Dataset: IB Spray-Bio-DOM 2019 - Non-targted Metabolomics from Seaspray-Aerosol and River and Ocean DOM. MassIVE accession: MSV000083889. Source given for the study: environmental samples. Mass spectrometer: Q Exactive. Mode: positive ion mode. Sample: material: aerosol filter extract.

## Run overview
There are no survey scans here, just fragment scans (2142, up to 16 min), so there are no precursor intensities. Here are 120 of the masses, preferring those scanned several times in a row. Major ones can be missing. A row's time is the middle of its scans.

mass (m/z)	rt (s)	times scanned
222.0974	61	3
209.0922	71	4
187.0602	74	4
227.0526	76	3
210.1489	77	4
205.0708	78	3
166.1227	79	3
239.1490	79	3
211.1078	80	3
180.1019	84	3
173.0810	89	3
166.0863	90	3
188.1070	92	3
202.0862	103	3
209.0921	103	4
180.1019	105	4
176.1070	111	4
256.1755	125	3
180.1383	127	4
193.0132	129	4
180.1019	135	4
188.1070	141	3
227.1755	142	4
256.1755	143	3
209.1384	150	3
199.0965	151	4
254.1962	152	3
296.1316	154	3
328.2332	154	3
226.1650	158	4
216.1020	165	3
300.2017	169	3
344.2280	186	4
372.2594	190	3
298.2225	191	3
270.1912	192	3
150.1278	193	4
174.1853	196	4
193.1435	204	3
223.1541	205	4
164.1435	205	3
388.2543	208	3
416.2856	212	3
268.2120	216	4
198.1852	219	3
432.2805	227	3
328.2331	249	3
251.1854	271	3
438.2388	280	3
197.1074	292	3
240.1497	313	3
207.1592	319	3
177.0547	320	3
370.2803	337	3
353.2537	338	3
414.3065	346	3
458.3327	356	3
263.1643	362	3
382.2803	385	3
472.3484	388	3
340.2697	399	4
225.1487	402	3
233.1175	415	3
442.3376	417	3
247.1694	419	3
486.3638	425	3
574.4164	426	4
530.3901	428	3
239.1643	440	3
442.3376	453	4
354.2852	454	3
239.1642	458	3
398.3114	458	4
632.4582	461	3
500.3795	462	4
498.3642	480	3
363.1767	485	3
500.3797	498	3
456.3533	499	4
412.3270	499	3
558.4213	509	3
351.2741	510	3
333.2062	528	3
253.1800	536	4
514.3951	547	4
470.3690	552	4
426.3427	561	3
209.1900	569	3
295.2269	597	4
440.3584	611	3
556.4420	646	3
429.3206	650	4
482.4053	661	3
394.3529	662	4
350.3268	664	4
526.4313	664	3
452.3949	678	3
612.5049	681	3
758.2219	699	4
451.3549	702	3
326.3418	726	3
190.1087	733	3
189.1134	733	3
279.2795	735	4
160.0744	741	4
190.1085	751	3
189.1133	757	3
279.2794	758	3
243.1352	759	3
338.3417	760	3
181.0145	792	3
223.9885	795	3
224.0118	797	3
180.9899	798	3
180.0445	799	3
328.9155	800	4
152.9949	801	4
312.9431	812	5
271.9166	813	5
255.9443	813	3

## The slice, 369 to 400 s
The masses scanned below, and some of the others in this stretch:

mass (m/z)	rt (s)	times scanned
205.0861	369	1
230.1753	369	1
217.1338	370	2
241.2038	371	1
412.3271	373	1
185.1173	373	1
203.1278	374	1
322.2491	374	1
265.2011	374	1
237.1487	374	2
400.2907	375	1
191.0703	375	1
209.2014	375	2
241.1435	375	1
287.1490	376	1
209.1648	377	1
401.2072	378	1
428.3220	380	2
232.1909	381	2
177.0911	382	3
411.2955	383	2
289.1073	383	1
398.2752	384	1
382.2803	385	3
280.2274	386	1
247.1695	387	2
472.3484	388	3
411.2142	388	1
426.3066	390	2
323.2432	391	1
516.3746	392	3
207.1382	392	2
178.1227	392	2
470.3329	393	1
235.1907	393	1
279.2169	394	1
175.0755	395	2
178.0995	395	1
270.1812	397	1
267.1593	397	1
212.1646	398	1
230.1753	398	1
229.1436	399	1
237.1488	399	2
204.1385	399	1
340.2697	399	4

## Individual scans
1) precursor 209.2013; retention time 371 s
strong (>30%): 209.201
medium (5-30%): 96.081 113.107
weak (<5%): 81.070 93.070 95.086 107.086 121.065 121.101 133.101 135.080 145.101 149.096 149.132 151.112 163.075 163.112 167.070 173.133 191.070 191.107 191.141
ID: Ion formula probably C13H25N2+.

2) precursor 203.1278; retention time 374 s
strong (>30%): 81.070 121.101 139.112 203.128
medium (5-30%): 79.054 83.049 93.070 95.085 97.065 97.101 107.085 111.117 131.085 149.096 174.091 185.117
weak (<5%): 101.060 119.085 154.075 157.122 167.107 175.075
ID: [M+H]+ of C10H18O4. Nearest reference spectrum Sebacic acid, O=C(O)CCCCCCCCC(=O)O; the fit is partial, so an isomer is as likely.
Peak formulas, by exact mass: m/z 79.054 C6H7+ | m/z 81.070 C6H9+ (loss of C4H10O4) | m/z 83.049 C5H7O+ (loss of C5H12O3) | m/z 93.070 C7H9+ | m/z 95.085 C7H11+ (loss of C3H8O4) | m/z 97.065 C6H9O+ (loss of C4H10O3) | m/z 97.101 C7H13+ (loss of C3H6O4) | m/z 107.085 C8H11+ | m/z 111.117 C8H15+ (loss of C2H4O4) | m/z 121.101 C9H13+ | m/z 131.085 C10H11+ | m/z 139.112 C9H15O+ (loss of CH2O2 + H2O) | m/z 149.096 C10H13O+ (loss of 3 H2O) | m/z 203.128 C10H19O4+ (precursor)

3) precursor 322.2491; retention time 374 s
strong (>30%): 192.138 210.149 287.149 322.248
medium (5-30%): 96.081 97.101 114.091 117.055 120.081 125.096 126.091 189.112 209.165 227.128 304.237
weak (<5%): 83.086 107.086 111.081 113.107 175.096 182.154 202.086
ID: Low-mass fragments fit 126.091 C7H12NO+, 125.096 C8H13O+, 120.081 C8H10N+, 117.055 C5H9O3+, 114.091 C6H12NO+, 97.101 C7H13+, 96.081 C6H10N+.

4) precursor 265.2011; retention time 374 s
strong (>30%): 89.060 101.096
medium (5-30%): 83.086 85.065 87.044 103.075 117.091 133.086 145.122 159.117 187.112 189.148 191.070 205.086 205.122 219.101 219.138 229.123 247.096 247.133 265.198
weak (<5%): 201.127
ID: Likely formula C13H28O5 ([M+H]+, ion C13H29O5+). (p = 0.98).
Peak formulas, by exact mass: m/z 83.086 C6H11+ | m/z 85.065 C5H9O+ | m/z 87.044 C4H7O2+ | m/z 89.060 C4H9O2+ (loss of C9H20O3) | m/z 101.096 C6H13O+ (loss of C7H16O4) | m/z 103.075 C5H11O2+ (loss of C8H18O3) | m/z 117.091 C6H13O2+ (loss of C7H16O3) | m/z 133.086 C6H13O3+ (loss of C7H16O2) | m/z 145.122 C8H17O2+ (loss of C5H12O3) | m/z 189.148 C10H21O3+ (loss of C3H8O2) | m/z 265.198 C13H29O5+ (precursor)

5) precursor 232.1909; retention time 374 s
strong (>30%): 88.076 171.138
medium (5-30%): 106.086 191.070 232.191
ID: Likely formula C12H25NO3 ([M+H]+, ion C12H26NO3+). (p = 1.00).
Peak formulas, by exact mass: m/z 88.076 C4H10NO+ (loss of C8H16O2) | m/z 106.086 C4H12NO2+ (loss of C8H14O) | m/z 171.138 C10H19O2+ (loss of C2H7NO) | m/z 232.191 C12H26NO3+ (precursor)
Structure candidates for C12H25NO3 [M+H]+, most likely first: 0.41 N,N-bis(2-hydroxyethyl)octanamide, CCCCCCCC(=O)N(CCO)CCO | 0.20 2-(2-hydroxyethylamino)ethyl octanoate, CCCCCCCC(=O)OCCNCCO | 0.39 not listed

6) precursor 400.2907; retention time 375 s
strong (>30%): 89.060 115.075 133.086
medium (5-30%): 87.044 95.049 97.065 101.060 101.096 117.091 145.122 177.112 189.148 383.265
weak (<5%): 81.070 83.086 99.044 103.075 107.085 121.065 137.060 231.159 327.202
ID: Likely formula C18H38O8 ([M+NH4]+, ion C18H42NO8+). (p = 0.96).
Peak formulas, by exact mass: m/z 81.070 C6H9+ | m/z 83.086 C6H11+ | m/z 87.044 C4H7O2+ | m/z 89.060 C4H9O2+ | m/z 95.049 C6H7O+ | m/z 97.065 C6H9O+ | m/z 99.044 C5H7O2+ | m/z 101.060 C5H9O2+ | m/z 101.096 C6H13O+ | m/z 103.075 C5H11O2+ | m/z 115.075 C6H11O2+ | m/z 117.091 C6H13O2+ | m/z 121.065 C8H9O+ | m/z 133.086 C6H13O3+ | m/z 137.060 C8H9O2+ | m/z 145.122 C8H17O2+ | m/z 177.112 C8H17O4+ | m/z 189.148 C10H21O3+ | m/z 327.202 C14H31O8+ (loss of C4H11N) | m/z 383.265 C18H39O8+ (loss of NH3)
Structure candidates for C18H38O8 [M+NH4]+, most likely first: 0.37 CCCCOCCOCCOCCOCCOCCOCCOCCO | 0.04 CC(C)COCCOCCOCCOCCOCCOCCOCCO | 0.59 not listed

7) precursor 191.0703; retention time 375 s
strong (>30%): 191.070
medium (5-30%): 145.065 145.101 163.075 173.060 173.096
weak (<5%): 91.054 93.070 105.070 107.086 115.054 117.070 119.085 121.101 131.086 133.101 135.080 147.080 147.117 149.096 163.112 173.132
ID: Ion formula probably C11H11O3+. (p = 0.82).
Peak formulas, by exact mass: m/z 91.054 C7H7+ (loss of C4H4O3) | m/z 93.070 C7H9+ (loss of C4H2O3) | m/z 105.070 C8H9+ (loss of C3H2O3) | m/z 107.086 C8H11+ (loss of C3O3) | m/z 115.054 C9H7+ (loss of C2H4O3) | m/z 117.070 C9H9+ (loss of C2H2O3) | m/z 119.085 C9H11+ (loss of C2O3) | m/z 135.080 C9H11O+ (loss of C2O2) | m/z 145.065 C10H9O+ (loss of CH2O2) | m/z 147.080 C10H11O+ (loss of CO2) | m/z 163.075 C10H11O2+ (loss of CO) | m/z 173.060 C11H9O2+ (loss of H2O) | m/z 191.070 C11H11O3+ (precursor)

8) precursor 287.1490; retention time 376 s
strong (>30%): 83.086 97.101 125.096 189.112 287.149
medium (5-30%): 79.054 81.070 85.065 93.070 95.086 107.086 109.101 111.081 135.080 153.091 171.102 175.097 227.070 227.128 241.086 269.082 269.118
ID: Composition C14H23O6+; not identified further. (p = 0.99).
Peak formulas, by exact mass: m/z 79.054 C6H7+ | m/z 81.070 C6H9+ | m/z 83.086 C6H11+ | m/z 85.065 C5H9O+ | m/z 93.070 C7H9+ (loss of C7H14O6) | m/z 95.086 C7H11+ (loss of C7H12O6) | m/z 97.101 C7H13+ (loss of C7H10O6) | m/z 107.086 C8H11+ (loss of C6H12O6) | m/z 109.101 C8H13+ (loss of C6H10O6) | m/z 111.081 C7H11O+ (loss of C7H12O5) | m/z 125.096 C8H13O+ (loss of C6H10O5) | m/z 135.080 C9H11O+ (loss of C5H12O5) | m/z 153.091 C9H13O2+ (loss of C5H10O4) | m/z 171.102 C9H15O3+ (loss of C5H8O3) | m/z 175.097 C8H15O4+ (loss of C6H8O2) | m/z 189.112 C9H17O4+ (loss of C5H6O2) | m/z 227.128 C12H19O4+ (loss of C2H4O2) | m/z 287.149 C14H23O6+ (precursor)

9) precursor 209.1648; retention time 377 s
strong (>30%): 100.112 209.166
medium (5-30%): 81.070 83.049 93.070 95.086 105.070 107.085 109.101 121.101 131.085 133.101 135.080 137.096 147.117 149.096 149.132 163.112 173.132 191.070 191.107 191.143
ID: Likely formula C12H20N2O ([M+H]+, ion C12H21N2O+). (p = 0.90).
Peak formulas, by exact mass: m/z 81.070 C6H9+ (loss of C6H12N2O) | m/z 83.049 C5H7O+ (loss of C7H14N2) | m/z 93.070 C7H9+ (loss of C5H12N2O) | m/z 95.086 C7H11+ (loss of C5H10N2O) | m/z 100.112 C6H14N+ (loss of C6H7NO) | m/z 105.070 C8H9+ (loss of C4H12N2O) | m/z 107.085 C8H11+ (loss of C4H10N2O) | m/z 109.101 C8H13+ (loss of C4H8N2O) | m/z 121.101 C9H13+ (loss of C3H8N2O) | m/z 131.085 C10H11+ | m/z 133.101 C10H13+ (loss of C2H8N2O) | m/z 135.080 C9H11O+ (loss of C3H10N2) | m/z 137.096 C9H13O+ (loss of C3H8N2) | m/z 147.117 C11H15+ (loss of CH6N2O) | m/z 149.096 C10H13O+ (loss of C2H8N2) | m/z 149.132 C11H17+ (loss of CH4N2O) | m/z 163.112 C11H15O+ (loss of CH6N2) | m/z 209.166 C12H21N2O+ (precursor)

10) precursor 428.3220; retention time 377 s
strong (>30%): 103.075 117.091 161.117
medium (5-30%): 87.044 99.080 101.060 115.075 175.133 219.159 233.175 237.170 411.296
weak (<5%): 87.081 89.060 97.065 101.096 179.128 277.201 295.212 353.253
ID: Likely formula C20H42O8 ([M+NH4]+, ion C20H46NO8+). (p = 0.98).
Peak formulas, by exact mass: m/z 87.044 C4H7O2+ | m/z 99.080 C6H11O+ | m/z 101.060 C5H9O2+ | m/z 101.096 C6H13O+ | m/z 103.075 C5H11O2+ | m/z 115.075 C6H11O2+ | m/z 117.091 C6H13O2+ | m/z 161.117 C8H17O3+ | m/z 175.133 C9H19O3+ | m/z 219.159 C11H23O4+ | m/z 233.175 C12H25O4+ | m/z 237.170 C11H25O5+ (loss of C9H21NO3) | m/z 411.296 C20H43O8+ (loss of NH3)

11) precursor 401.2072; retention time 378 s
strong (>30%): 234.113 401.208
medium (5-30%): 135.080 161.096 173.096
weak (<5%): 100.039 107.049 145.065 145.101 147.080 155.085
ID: Likely formula C22H28N2O5 ([M+H]+, ion C22H29N2O5+). (p = 0.88).
Peak formulas, by exact mass: m/z 100.039 C4H6NO2+ | m/z 135.080 C9H11O+ | m/z 147.080 C10H11O+ | m/z 161.096 C11H13O+ | m/z 173.096 C12H13O+ | m/z 234.113 C13H16NO3+ (loss of C9H13NO2) | m/z 401.208 C22H29N2O5+ (precursor)
Structure candidates for C22H28N2O5 [M+H]+, most likely first: 0.20 CC(Cc1ccc(OCC2CNC(=O)O2)cc1)NCC(O)COc1ccccc1 (in silico) | 0.80 not listed

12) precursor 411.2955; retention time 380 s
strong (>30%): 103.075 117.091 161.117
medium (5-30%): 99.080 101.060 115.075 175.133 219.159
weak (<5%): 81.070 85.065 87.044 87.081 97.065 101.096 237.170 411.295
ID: Elutes with scan 10, and the two masses fit one molecule, C20H42O8, as [M+NH4]+ there and [M+H]+ here. That would make the ion C20H43O8+.
Peak formulas, by exact mass: m/z 87.044 C4H7O2+ | m/z 99.080 C6H11O+ | m/z 101.060 C5H9O2+ | m/z 103.075 C5H11O2+ | m/z 115.075 C6H11O2+ | m/z 117.091 C6H13O2+ | m/z 161.117 C8H17O3+ | m/z 175.133 C9H19O3+ | m/z 219.159 C11H23O4+ (loss of C9H20O4) | m/z 411.295 C20H43O8+ (precursor)
Structure candidates for C20H42O8 [M+H]+, most likely first: 0.06 CC(O)COC(C)COC(C)COC(C)COC(C)COC(C)COCCO (in silico) | 0.05 CC(CO)OCC(C)OCC(C)OCC(C)OCC(C)OCC(C)OCCO (in silico) | 0.03 CCOCC(O)COC(C)COC(C)COC(C)COC(C)COC(C)CO | 0.86 not listed

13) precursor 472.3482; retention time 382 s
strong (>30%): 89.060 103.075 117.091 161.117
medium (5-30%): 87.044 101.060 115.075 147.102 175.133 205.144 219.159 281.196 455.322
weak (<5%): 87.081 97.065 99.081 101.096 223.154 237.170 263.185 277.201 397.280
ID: Likely formula C22H46O9 ([M+NH4]+, ion C22H50NO9+). (p = 0.94).
Peak formulas, by exact mass: m/z 87.044 C4H7O2+ | m/z 89.060 C4H9O2+ | m/z 101.060 C5H9O2+ | m/z 101.096 C6H13O+ | m/z 103.075 C5H11O2+ | m/z 115.075 C6H11O2+ | m/z 117.091 C6H13O2+ | m/z 147.102 C7H15O3+ | m/z 161.117 C8H17O3+ | m/z 175.133 C9H19O3+ | m/z 205.144 C10H21O4+ | m/z 219.159 C11H23O4+ | m/z 281.196 C13H29O6+ (loss of C9H21NO3) | m/z 455.322 C22H47O9+ (loss of NH3)

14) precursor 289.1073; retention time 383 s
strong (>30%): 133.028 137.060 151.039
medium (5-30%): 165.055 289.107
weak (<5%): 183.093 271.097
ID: Likely formula C16H16O5 ([M+H]+, ion C16H17O5+). (p = 0.99).
Peak formulas, by exact mass: m/z 133.028 C8H5O2+ (loss of C8H12O3) | m/z 137.060 C8H9O2+ (loss of C8H8O3) | m/z 151.039 C8H7O3+ (loss of C8H10O2) | m/z 165.055 C9H9O3+ (loss of C7H8O2) | m/z 289.107 C16H17O5+ (precursor)
Structure candidates for C16H16O5 [M+H]+, most likely first: 0.23 1,2-bis(4-hydroxy-3-methoxyphenyl)ethanone, COc1cc(CC(=O)c2ccc(O)c(OC)c2)ccc1O | 0.03 COc1ccc(C(=O)Cc2ccc(O)c(OC)c2)c(O)c1 | 0.74 not listed

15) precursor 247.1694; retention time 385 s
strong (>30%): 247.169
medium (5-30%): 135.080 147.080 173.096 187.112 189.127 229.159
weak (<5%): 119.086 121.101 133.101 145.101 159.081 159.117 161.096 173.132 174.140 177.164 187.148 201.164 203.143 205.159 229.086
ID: Composition C16H23O2+; not identified further. (p = 1.00).
Peak formulas, by exact mass: m/z 119.086 C9H11+ (loss of C7H12O2) | m/z 121.101 C9H13+ (loss of C7H10O2) | m/z 133.101 C10H13+ (loss of C6H10O2) | m/z 135.080 C9H11O+ (loss of C7H12O) | m/z 145.101 C11H13+ (loss of C5H10O2) | m/z 147.080 C10H11O+ (loss of C6H12O) | m/z 159.081 C11H11O+ (loss of C5H12O) | m/z 159.117 C12H15+ (loss of C4H8O2) | m/z 161.096 C11H13O+ (loss of C5H10O) | m/z 173.096 C12H13O+ (loss of C4H10O) | m/z 173.132 C13H17+ (loss of C3H6O2) | m/z 174.140 C13H18+• | m/z 177.164 C13H21+ (loss of C3H2O2) | m/z 187.112 C13H15O+ (loss of C3H8O) | m/z 187.148 C14H19+ (loss of C2H4O2) | m/z 189.127 C13H17O+ (loss of C3H6O) | m/z 201.164 C15H21+ (loss of CH2O2) | m/z 203.143 C14H19O+ (loss of C2H4O) | m/z 205.159 C14H21O+ (loss of C2H2O) | m/z 229.159 C16H21O+ (loss of H2O) | m/z 247.169 C16H23O2+ (precursor)

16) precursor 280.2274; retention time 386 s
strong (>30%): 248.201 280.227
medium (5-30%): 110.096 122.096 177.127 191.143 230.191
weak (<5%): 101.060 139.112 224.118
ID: Likely formula C17H29NO2 ([M+H]+, ion C17H30NO2+). (p = 0.75).
Peak formulas, by exact mass: m/z 110.096 C7H12N+ (loss of C10H18O2) | m/z 122.096 C8H12N+ (loss of C9H18O2) | m/z 177.127 C12H17O+ (loss of C5H13NO) | m/z 191.143 C13H19O+ (loss of C4H11NO) | m/z 230.191 C16H24N+ | m/z 248.201 C16H26NO+ (loss of CH4O) | m/z 280.227 C17H30NO2+ (precursor)

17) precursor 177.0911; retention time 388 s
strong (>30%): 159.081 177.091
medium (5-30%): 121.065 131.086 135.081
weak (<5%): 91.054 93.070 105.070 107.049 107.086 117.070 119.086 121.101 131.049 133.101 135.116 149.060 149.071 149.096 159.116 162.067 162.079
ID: Composition C11H13O2+; not identified further. (p = 1.00).
Peak formulas, by exact mass: m/z 91.054 C7H7+ (loss of C4H6O2) | m/z 93.070 C7H9+ (loss of C4H4O2) | m/z 107.086 C8H11+ (loss of C3H2O2) | m/z 119.086 C9H11+ (loss of C2H2O2) | m/z 121.065 C8H9O+ (loss of C3H4O) | m/z 121.101 C9H13+ (loss of C2O2) | m/z 131.086 C10H11+ (loss of CH2O2) | m/z 135.081 C9H11O+ (loss of C2H2O) | m/z 149.060 C9H9O2+ (loss of C2H4) | m/z 149.096 C10H13O+ (loss of CO) | m/z 159.081 C11H11O+ (loss of H2O) | m/z 177.091 C11H13O2+ (precursor)

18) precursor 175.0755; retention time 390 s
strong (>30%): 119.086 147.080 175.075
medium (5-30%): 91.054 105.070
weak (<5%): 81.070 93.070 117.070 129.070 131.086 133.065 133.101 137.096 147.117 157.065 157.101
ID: Composition C11H11O2+; not identified further. (p = 1.00).
Peak formulas, by exact mass: m/z 91.054 C7H7+ (loss of C4H4O2) | m/z 105.070 C8H9+ (loss of C3H2O2) | m/z 117.070 C9H9+ (loss of C2H2O2) | m/z 119.086 C9H11+ (loss of C2O2) | m/z 129.070 C10H9+ (loss of CH2O2) | m/z 131.086 C10H11+ (loss of CO2) | m/z 147.080 C10H11O+ (loss of CO) | m/z 157.065 C11H9O+ (loss of H2O) | m/z 175.075 C11H11O2+ (precursor)

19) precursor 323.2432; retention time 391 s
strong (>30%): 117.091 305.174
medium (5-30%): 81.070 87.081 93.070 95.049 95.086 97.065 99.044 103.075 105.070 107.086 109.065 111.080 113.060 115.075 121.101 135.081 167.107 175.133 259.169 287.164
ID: Composition C16H35O6+; not identified further. Another ion of the same compound would help confirm this. (p = 0.96).
Peak formulas, by exact mass: m/z 81.070 C6H9+ | m/z 87.081 C5H11O+ | m/z 93.070 C7H9+ | m/z 95.049 C6H7O+ | m/z 95.086 C7H11+ | m/z 97.065 C6H9O+ | m/z 99.044 C5H7O2+ | m/z 103.075 C5H11O2+ | m/z 105.070 C8H9+ | m/z 107.086 C8H11+ | m/z 109.065 C7H9O+ | m/z 111.080 C7H11O+ | m/z 113.060 C6H9O2+ | m/z 115.075 C6H11O2+ | m/z 117.091 C6H13O2+ | m/z 121.101 C9H13+ | m/z 135.081 C9H11O+ | m/z 167.107 C10H15O2+ | m/z 175.133 C9H19O3+ (loss of C7H16O3)

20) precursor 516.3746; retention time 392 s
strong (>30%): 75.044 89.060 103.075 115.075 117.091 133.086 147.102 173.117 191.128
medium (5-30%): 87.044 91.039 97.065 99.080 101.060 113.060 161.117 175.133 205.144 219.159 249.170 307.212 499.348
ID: Likely formula C24H50O10 ([M+NH4]+, ion C24H54NO10+). (p = 0.96).
Peak formulas, by exact mass: m/z 75.044 C3H7O2+ | m/z 87.044 C4H7O2+ | m/z 89.060 C4H9O2+ | m/z 91.039 C3H7O3+ | m/z 97.065 C6H9O+ | m/z 99.080 C6H11O+ | m/z 101.060 C5H9O2+ | m/z 103.075 C5H11O2+ | m/z 113.060 C6H9O2+ | m/z 115.075 C6H11O2+ | m/z 117.091 C6H13O2+ | m/z 133.086 C6H13O3+ | m/z 147.102 C7H15O3+ | m/z 161.117 C8H17O3+ | m/z 173.117 C9H17O3+ | m/z 175.133 C9H19O3+ | m/z 191.128 C9H19O4+ | m/z 205.144 C10H21O4+ | m/z 219.159 C11H23O4+ | m/z 249.170 C12H25O5+ | m/z 499.348 C24H51O10+ (loss of NH3)

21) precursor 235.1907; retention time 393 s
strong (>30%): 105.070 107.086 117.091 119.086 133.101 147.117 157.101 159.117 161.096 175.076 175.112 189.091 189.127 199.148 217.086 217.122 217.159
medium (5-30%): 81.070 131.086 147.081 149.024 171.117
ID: Low-mass fragments fit 117.091 C6H13O2+.

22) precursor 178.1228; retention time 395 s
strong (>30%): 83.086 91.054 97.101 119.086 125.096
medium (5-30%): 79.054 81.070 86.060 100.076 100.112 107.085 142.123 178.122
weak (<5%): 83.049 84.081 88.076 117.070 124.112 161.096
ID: Ion formula probably C11H16NO+. (p = 0.88).
Peak formulas, by exact mass: m/z 79.054 C6H7+ (loss of C5H9NO) | m/z 81.070 C6H9+ (loss of C5H7NO) | m/z 83.086 C6H11+ (loss of C5H5NO) | m/z 86.060 C4H8NO+ (loss of C7H8) | m/z 91.054 C7H7+ (loss of C4H9NO) | m/z 97.101 C7H13+ (loss of C4H3NO) | m/z 100.076 C5H10NO+ (loss of C6H6) | m/z 107.085 C8H11+ (loss of C3H5NO) | m/z 119.086 C9H11+ (loss of C2H5NO) | m/z 125.096 C8H13O+ (loss of C3H3N) | m/z 178.122 C11H16NO+ (precursor)

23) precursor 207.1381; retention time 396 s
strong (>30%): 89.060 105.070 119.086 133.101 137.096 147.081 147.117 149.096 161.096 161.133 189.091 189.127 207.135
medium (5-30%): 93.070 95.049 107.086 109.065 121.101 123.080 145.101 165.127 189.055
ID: Losses from the precursor: H2O to 189.127, CH2O2 to 161.133, C2H6O to 161.096, C2H4O2 to 147.117. Low-mass fragments fit 165.127 C11H17O+, 161.133 C12H17+, 149.096 C10H13O+, 147.117 C11H15+, 145.101 C11H13+, 137.096 C9H13O+, 133.101 C10H13+, 123.080 C8H11O+, 121.101 C9H13+, 119.086 C9H11+, 109.065 C7H9O+, 107.086 C8H11+, 105.070 C8H9+, 95.049 C6H7O+, 93.070 C7H9+, 89.060 C4H9O2+. Possible markers: 89.060 (polyethylene glycol unit).

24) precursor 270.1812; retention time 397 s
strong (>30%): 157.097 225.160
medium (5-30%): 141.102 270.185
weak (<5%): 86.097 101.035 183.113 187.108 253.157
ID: Likely formula C13H23N3O3 ([M+H]+, ion C13H24N3O3+). (p = 0.88).
Peak formulas, by exact mass: m/z 141.102 C7H13N2O+ (loss of C6H11NO2) | m/z 157.097 C7H13N2O2+ (loss of C6H11NO) | m/z 187.108 C8H15N2O3+ (loss of C5H9N) | m/z 225.160 C12H21N2O2+ (loss of CH3NO)

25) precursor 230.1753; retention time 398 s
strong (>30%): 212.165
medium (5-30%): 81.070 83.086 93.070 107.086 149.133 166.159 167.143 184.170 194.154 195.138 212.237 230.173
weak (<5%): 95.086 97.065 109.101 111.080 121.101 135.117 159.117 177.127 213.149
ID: Likely formula C12H23NO3 ([M+H]+, ion C12H24NO3+). (p = 0.98).
Peak formulas, by exact mass: m/z 81.070 C6H9+ (loss of C6H15NO3) | m/z 83.086 C6H11+ (loss of C6H13NO3) | m/z 93.070 C7H9+ | m/z 107.086 C8H11+ | m/z 121.101 C9H13+ | m/z 149.133 C11H17+ | m/z 159.117 C12H15+ | m/z 166.159 C11H20N+ (loss of CH2O2 + H2O) | m/z 167.143 C11H19O+ (loss of CH5NO2) | m/z 184.170 C11H22NO+ (loss of CH2O2) | m/z 194.154 C12H20NO+ (loss of 2 H2O) | m/z 195.138 C12H19O2+ (loss of H2O + NH3) | m/z 212.165 C12H22NO2+ (loss of H2O) | m/z 230.173 C12H24NO3+ (precursor)
Structure candidates for C12H23NO3 [M+H]+, most likely first: 0.21 12-amino-12-oxododecanoic acid, NC(=O)CCCCCCCCCCC(=O)O (in silico) | 0.79 not listed

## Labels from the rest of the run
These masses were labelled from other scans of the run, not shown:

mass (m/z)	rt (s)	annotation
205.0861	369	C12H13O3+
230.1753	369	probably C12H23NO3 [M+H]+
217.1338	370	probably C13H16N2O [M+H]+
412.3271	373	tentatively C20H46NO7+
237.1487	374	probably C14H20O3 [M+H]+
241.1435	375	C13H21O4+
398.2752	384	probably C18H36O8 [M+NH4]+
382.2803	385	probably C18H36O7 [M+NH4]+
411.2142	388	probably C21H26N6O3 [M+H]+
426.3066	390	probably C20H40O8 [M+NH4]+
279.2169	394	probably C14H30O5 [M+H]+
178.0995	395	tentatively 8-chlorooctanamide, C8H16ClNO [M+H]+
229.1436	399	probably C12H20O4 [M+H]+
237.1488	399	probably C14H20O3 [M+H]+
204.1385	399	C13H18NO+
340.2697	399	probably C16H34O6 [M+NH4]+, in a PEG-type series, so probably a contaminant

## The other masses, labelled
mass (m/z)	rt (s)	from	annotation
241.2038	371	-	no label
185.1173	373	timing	probably [M+H-H2O]+ of the molecule that gives 203.1278 (tentatively Sebacic acid or an isomer)
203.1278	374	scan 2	tentatively Sebacic acid or an isomer, C10H18O4 [M+H]+
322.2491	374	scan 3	no label
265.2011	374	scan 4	probably C13H28O5 [M+H]+
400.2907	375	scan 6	probably C18H38O8 [M+NH4]+, in a PEG-type series, so probably a contaminant
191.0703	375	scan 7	tentatively C11H11O3+
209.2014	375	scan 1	tentatively C13H25N2+
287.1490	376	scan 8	C14H23O6+
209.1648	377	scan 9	probably C12H20N2O [M+H]+
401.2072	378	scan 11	probably C22H28N2O5 [M+H]+
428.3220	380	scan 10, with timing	probably [M+NH4]+ of the molecule that gives 411.2955 (C20H42O8)
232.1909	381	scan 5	probably C12H25NO3 [M+H]+
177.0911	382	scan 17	C11H13O2+
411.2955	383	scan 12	probably C20H42O8 [M+H]+
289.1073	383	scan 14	probably C16H16O5 [M+H]+
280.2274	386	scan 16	probably C17H29NO2 [M+H]+
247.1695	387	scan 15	C16H23O2+
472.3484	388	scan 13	probably C22H46O9 [M+NH4]+, in a PEG-type series, so probably a contaminant
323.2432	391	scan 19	probably C16H35O6+
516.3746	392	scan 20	probably C24H50O10 [M+NH4]+, in a PEG-type series, so probably a contaminant
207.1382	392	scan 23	no label
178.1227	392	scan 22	tentatively C11H16NO+
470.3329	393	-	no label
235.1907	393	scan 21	no label
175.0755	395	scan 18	C11H11O2+
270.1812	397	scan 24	probably C13H23N3O3 [M+H]+
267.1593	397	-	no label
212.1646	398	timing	probably [M+H-H2O]+ of the molecule that gives 230.1753 (C12H23NO3)
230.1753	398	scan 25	probably C12H23NO3 [M+H]+

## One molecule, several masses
- At 374 s, 2 masses probably come from one molecule, tentatively Sebacic acid or an isomer (C10H18O4): 203.1278 [M+H]+ and 185.1173 [M+H-H2O]+.
- At 383 s, 2 masses probably come from one molecule, C20H42O8: 411.2955 [M+H]+ and 428.3220 [M+NH4]+.
- At 398 s, 2 masses probably come from one molecule, C12H23NO3: 230.1753 [M+H]+ and 212.1646 [M+H-H2O]+.